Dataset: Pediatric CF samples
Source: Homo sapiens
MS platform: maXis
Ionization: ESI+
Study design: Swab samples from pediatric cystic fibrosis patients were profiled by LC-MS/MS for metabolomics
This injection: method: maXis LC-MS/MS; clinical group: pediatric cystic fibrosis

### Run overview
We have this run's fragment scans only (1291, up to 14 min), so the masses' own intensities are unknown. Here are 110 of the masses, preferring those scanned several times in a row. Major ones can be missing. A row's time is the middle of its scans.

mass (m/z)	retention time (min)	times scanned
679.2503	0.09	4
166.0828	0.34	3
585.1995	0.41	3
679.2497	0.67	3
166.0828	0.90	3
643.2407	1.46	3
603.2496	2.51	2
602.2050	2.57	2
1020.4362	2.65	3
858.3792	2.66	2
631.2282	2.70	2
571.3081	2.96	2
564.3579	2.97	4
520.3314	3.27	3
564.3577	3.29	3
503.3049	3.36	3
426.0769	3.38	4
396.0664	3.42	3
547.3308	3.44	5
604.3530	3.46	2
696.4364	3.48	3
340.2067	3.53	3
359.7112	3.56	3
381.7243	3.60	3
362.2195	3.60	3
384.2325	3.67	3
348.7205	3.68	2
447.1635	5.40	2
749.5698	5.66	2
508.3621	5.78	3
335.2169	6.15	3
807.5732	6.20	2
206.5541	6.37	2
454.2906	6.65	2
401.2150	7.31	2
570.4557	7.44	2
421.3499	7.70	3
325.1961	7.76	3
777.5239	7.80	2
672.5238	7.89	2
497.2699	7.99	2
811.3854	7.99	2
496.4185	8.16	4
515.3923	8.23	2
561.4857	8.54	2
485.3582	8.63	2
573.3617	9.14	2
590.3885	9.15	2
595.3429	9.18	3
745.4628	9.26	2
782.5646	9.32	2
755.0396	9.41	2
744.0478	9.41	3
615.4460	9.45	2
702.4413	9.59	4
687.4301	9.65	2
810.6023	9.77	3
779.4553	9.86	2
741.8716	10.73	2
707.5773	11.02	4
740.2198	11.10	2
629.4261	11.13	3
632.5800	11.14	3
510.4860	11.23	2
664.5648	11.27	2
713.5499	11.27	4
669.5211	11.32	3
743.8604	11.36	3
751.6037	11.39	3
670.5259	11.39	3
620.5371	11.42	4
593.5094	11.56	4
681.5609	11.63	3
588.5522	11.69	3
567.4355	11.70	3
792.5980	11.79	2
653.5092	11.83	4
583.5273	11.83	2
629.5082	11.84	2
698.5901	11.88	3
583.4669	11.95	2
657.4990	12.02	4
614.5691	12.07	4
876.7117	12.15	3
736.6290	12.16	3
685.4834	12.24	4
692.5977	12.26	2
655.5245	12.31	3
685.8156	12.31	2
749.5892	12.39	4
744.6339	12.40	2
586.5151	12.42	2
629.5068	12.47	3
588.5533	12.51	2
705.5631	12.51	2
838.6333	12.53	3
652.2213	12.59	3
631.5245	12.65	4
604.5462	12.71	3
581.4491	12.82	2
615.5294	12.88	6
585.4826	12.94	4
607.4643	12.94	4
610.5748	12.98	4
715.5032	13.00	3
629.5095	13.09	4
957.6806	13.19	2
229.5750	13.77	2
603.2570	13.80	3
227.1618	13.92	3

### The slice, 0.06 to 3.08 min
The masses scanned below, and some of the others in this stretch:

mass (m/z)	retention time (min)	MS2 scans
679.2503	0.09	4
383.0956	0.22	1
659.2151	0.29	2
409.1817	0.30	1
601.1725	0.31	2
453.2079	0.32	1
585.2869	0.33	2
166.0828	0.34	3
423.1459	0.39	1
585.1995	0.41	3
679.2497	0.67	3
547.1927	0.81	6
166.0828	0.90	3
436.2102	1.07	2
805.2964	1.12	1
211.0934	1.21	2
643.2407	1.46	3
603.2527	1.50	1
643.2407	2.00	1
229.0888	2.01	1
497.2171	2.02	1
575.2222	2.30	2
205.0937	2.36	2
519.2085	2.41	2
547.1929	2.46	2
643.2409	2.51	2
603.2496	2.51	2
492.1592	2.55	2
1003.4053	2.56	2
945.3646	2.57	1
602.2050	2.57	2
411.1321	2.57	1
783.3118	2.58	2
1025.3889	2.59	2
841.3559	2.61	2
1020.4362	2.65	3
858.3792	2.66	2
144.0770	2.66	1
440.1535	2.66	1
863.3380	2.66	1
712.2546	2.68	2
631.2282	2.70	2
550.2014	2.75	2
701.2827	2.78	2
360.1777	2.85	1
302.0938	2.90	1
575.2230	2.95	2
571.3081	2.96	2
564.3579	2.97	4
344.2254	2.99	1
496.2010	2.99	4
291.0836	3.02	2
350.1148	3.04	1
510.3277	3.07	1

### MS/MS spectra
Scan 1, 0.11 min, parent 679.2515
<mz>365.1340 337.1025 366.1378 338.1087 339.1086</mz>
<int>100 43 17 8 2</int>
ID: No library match. Formula candidates: C28H43N2O17+, score 0.08; C26H44N2NaO17+, score 0.08.

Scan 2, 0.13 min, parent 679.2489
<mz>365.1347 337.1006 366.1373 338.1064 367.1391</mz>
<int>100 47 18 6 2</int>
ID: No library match. Formula candidates: C33H44O13P+, score 0.28; C38H40NaO10+, score 0.17.

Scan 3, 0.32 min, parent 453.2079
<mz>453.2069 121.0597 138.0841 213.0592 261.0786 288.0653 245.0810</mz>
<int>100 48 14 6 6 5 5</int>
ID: Best ion formula, uncertain: C24H31F2O6+.

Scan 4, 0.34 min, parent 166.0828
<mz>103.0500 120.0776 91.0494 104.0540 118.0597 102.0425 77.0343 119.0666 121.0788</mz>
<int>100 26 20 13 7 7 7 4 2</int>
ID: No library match. No formula scored well. Losses from the precursor: CH2O2 to 120.0776. By mass alone: 103.0500 C3H7N2O2+.

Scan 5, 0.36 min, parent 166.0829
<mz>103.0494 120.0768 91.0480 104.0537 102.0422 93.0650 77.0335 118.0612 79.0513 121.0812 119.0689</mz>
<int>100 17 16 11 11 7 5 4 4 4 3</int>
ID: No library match. No formula scored well. Losses from the precursor: CH2O2 to 120.0768. By mass alone: 103.0494 C3H7N2O2+.

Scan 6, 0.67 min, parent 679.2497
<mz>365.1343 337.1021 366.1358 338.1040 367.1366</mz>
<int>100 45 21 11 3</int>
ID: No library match. Formula candidates: C33H44O13P+, score 0.32.

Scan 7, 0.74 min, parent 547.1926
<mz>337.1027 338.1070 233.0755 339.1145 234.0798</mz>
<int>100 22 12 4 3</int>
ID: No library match. Formula candidates: C23H35N2O11S+, score 0.13.

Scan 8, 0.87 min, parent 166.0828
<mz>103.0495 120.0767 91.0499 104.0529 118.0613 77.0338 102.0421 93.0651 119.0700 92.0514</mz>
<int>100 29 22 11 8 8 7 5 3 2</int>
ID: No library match. No formula scored well. Losses from the precursor: CH2O2 to 120.0767, C2H5NO2 to 91.0499. By mass alone: 103.0495 C3H7N2O2+.

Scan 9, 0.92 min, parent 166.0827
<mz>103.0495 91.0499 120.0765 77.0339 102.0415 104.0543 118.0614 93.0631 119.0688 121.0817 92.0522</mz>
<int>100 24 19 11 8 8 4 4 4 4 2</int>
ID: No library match. No formula scored well. Losses from the precursor: CH2O2 to 120.0765, C2H5NO2 to 91.0499. By mass alone: 103.0495 C3H7N2O2+.

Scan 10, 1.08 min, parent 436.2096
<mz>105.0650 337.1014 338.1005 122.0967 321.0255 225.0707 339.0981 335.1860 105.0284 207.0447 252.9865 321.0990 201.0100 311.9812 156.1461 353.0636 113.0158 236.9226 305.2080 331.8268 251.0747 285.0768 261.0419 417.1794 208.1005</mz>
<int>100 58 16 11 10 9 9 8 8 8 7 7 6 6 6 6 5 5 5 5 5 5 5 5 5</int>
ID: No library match. No formula scored well. By mass alone: 122.0967 C8H12N+, 105.0650 C3H9N2O2+.

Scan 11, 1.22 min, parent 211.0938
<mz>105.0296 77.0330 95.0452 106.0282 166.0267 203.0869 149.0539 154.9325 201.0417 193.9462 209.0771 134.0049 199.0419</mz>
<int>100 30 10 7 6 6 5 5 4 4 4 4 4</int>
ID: Best ion formula, uncertain: C9H16NaO4+. This scan alone may not settle the call. Some main peaks are unassigned, so the spectrum may be mixed.

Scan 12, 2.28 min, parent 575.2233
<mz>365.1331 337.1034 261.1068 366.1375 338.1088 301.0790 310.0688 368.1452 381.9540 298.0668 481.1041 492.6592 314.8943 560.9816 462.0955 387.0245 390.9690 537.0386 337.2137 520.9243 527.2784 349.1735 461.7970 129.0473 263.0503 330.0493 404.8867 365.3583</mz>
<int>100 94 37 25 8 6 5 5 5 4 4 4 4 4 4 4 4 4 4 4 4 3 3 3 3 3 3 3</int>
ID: Ion C31H36NaO9+, likely [M+Na]+ of C31H36O9; structure open. This scan alone may not settle the call. (p = 0.74).
Annotated peaks:
365.1331: C20H22NaO5+
337.1034: C18H18NaO5+

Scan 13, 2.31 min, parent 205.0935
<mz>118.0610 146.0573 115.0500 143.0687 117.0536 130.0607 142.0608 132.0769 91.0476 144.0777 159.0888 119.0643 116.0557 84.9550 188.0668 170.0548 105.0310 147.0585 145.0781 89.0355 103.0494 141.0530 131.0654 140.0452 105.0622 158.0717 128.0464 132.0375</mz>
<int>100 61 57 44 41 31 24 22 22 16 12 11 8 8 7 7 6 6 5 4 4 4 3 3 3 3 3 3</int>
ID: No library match. No formula scored well. Losses from the precursor: CH2O2 to 159.0888, C2H5NO2 to 130.0607. By mass alone: 115.0500 C4H7N2O2+.

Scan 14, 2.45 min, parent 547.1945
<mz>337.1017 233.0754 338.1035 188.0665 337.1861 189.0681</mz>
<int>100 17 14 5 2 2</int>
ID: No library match. Formula candidates: C23H35N2O11S+, score 0.09.

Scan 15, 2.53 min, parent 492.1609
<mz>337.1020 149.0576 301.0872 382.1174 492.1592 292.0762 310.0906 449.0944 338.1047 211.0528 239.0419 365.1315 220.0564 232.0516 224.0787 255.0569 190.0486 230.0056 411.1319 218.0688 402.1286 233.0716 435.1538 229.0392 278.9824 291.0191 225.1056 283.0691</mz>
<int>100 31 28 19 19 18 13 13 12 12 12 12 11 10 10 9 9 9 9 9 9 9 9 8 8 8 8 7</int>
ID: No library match. Formula candidates: C19H30N3O10S+, score 0.08.

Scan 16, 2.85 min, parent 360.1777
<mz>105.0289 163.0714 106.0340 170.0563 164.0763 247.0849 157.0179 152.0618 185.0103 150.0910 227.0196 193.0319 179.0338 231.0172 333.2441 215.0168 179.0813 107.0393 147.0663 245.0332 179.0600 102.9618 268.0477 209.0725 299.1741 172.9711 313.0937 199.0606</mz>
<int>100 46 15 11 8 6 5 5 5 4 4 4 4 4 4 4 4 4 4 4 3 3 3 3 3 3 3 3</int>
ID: Composition C20H26NO5+; not identified further. This scan alone may not settle the call. Some main peaks are unassigned, so the spectrum may be mixed.

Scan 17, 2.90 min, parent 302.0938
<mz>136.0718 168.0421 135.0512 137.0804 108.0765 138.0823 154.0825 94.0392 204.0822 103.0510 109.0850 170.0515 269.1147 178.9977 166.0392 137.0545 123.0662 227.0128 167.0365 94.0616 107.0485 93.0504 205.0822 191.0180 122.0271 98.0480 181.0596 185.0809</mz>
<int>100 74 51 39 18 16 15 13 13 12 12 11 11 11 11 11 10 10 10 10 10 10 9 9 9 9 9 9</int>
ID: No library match. No formula scored well. Losses from the precursor: C5H8O4 to 170.0515. By mass alone: 94.0392 C4H4N3+.

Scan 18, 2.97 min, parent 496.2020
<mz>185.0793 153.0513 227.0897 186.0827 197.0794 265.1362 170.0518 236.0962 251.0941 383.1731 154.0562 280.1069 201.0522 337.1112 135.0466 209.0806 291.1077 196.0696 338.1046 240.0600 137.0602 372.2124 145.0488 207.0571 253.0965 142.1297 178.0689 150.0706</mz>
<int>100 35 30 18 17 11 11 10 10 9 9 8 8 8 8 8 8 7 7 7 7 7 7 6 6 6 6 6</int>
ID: Ion C20H34NO13+, likely [M+NH4]+ of C20H30O13; structure open.

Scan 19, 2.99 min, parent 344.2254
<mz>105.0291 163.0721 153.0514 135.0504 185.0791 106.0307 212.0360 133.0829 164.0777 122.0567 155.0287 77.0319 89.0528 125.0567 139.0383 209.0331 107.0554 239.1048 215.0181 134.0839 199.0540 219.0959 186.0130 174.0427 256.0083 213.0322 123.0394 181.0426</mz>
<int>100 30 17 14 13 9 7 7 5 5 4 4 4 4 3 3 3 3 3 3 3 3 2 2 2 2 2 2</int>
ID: Best ion formula, uncertain: C14H34NO8+. This scan alone may not settle the call. Some main peaks are unassigned, so the spectrum may be mixed.

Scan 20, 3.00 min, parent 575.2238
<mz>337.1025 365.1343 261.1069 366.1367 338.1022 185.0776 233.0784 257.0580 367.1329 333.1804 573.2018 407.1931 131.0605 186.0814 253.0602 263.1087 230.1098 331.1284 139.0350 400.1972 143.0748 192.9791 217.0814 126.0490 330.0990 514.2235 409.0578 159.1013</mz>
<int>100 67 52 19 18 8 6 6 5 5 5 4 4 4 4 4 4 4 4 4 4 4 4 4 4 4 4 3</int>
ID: Ion C31H36NaO9+, likely [M+Na]+ of C31H36O9; structure open. (p = 0.76).
Annotated peaks:
365.1343: C20H22NaO5+
337.1025: C18H18NaO5+
333.1804: C21H26NaO2+
233.0784: C11H14NaO4+
185.0776: C7H14NaO4+

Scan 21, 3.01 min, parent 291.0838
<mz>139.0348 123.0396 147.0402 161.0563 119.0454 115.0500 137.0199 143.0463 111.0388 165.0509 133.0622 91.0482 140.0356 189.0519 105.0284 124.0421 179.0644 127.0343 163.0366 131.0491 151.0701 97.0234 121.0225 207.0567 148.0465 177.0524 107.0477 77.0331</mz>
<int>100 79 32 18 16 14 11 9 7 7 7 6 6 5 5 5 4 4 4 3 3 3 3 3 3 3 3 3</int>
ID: Best ion formula, uncertain: C15H15O6+. This scan alone may not settle the call. Some main peaks are unassigned, so the spectrum may be mixed.

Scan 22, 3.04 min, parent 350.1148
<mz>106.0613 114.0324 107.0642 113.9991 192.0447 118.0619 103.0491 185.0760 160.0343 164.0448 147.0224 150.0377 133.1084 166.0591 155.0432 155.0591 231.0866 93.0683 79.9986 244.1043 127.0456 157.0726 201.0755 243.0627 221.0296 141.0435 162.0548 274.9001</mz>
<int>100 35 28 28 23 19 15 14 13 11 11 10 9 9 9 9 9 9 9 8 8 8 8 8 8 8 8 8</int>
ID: Tentatively Ampicillin, CC1(C)SC2C(NC(=O)C(N)c3ccccc3)C(=O)N2C1C(=O)O or a related isomer (C16H19N3O4S, [M+H]+). (p = 0.56). Class: Lactams.
Annotated peaks:
164.0448: C7H6N3O2+
162.0548: C9H8NO2+
160.0343: C4H6N3O4+
155.0591: C10H7N2+
150.0377: C8H8NS+
141.0435: C9H5N2+
103.0491: C3H7N2O2+

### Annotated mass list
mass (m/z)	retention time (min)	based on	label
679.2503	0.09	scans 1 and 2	unlabelled
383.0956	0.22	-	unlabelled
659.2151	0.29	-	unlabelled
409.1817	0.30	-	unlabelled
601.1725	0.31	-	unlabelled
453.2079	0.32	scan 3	tentatively C24H31F2O6+
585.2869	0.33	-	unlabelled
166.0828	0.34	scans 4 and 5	unlabelled
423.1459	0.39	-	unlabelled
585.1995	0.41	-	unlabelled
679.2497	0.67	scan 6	unlabelled
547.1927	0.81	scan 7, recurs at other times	unlabelled (perhaps background, or a peak's tail)
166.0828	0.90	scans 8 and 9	unlabelled
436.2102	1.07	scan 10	unlabelled
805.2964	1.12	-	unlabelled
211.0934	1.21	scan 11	tentatively C9H16NaO4+ (the spectrum may be mixed)
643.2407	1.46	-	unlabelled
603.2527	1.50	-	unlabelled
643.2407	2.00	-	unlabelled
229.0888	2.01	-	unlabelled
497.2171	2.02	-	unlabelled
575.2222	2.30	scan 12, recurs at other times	probably C31H36O9 [M+Na]+ (perhaps background, or a peak's tail)
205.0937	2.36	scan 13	unlabelled
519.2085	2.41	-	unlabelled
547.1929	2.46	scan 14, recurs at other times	unlabelled (perhaps background, or a peak's tail)
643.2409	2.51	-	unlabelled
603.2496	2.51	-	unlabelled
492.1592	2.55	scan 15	unlabelled
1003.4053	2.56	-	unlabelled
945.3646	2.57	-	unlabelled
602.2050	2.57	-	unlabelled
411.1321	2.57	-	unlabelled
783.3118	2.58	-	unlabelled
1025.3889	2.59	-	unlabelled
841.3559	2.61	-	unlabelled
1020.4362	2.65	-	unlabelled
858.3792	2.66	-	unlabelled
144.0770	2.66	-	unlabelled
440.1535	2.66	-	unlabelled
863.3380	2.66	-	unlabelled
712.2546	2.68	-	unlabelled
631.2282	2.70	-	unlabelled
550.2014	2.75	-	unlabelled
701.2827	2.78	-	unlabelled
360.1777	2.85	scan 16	probably C20H26NO5+ (the spectrum may be mixed)
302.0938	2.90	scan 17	unlabelled
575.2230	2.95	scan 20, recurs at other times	probably C31H36O9 [M+Na]+ (perhaps background, or a peak's tail)
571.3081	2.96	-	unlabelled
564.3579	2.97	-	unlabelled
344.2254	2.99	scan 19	tentatively C14H34NO8+ (the spectrum may be mixed)
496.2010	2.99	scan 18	probably C20H30O13 [M+NH4]+
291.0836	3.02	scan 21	tentatively C15H15O6+ (the spectrum may be mixed)
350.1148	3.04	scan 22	tentatively Ampicillin or an isomer, C16H19N3O4S [M+H]+
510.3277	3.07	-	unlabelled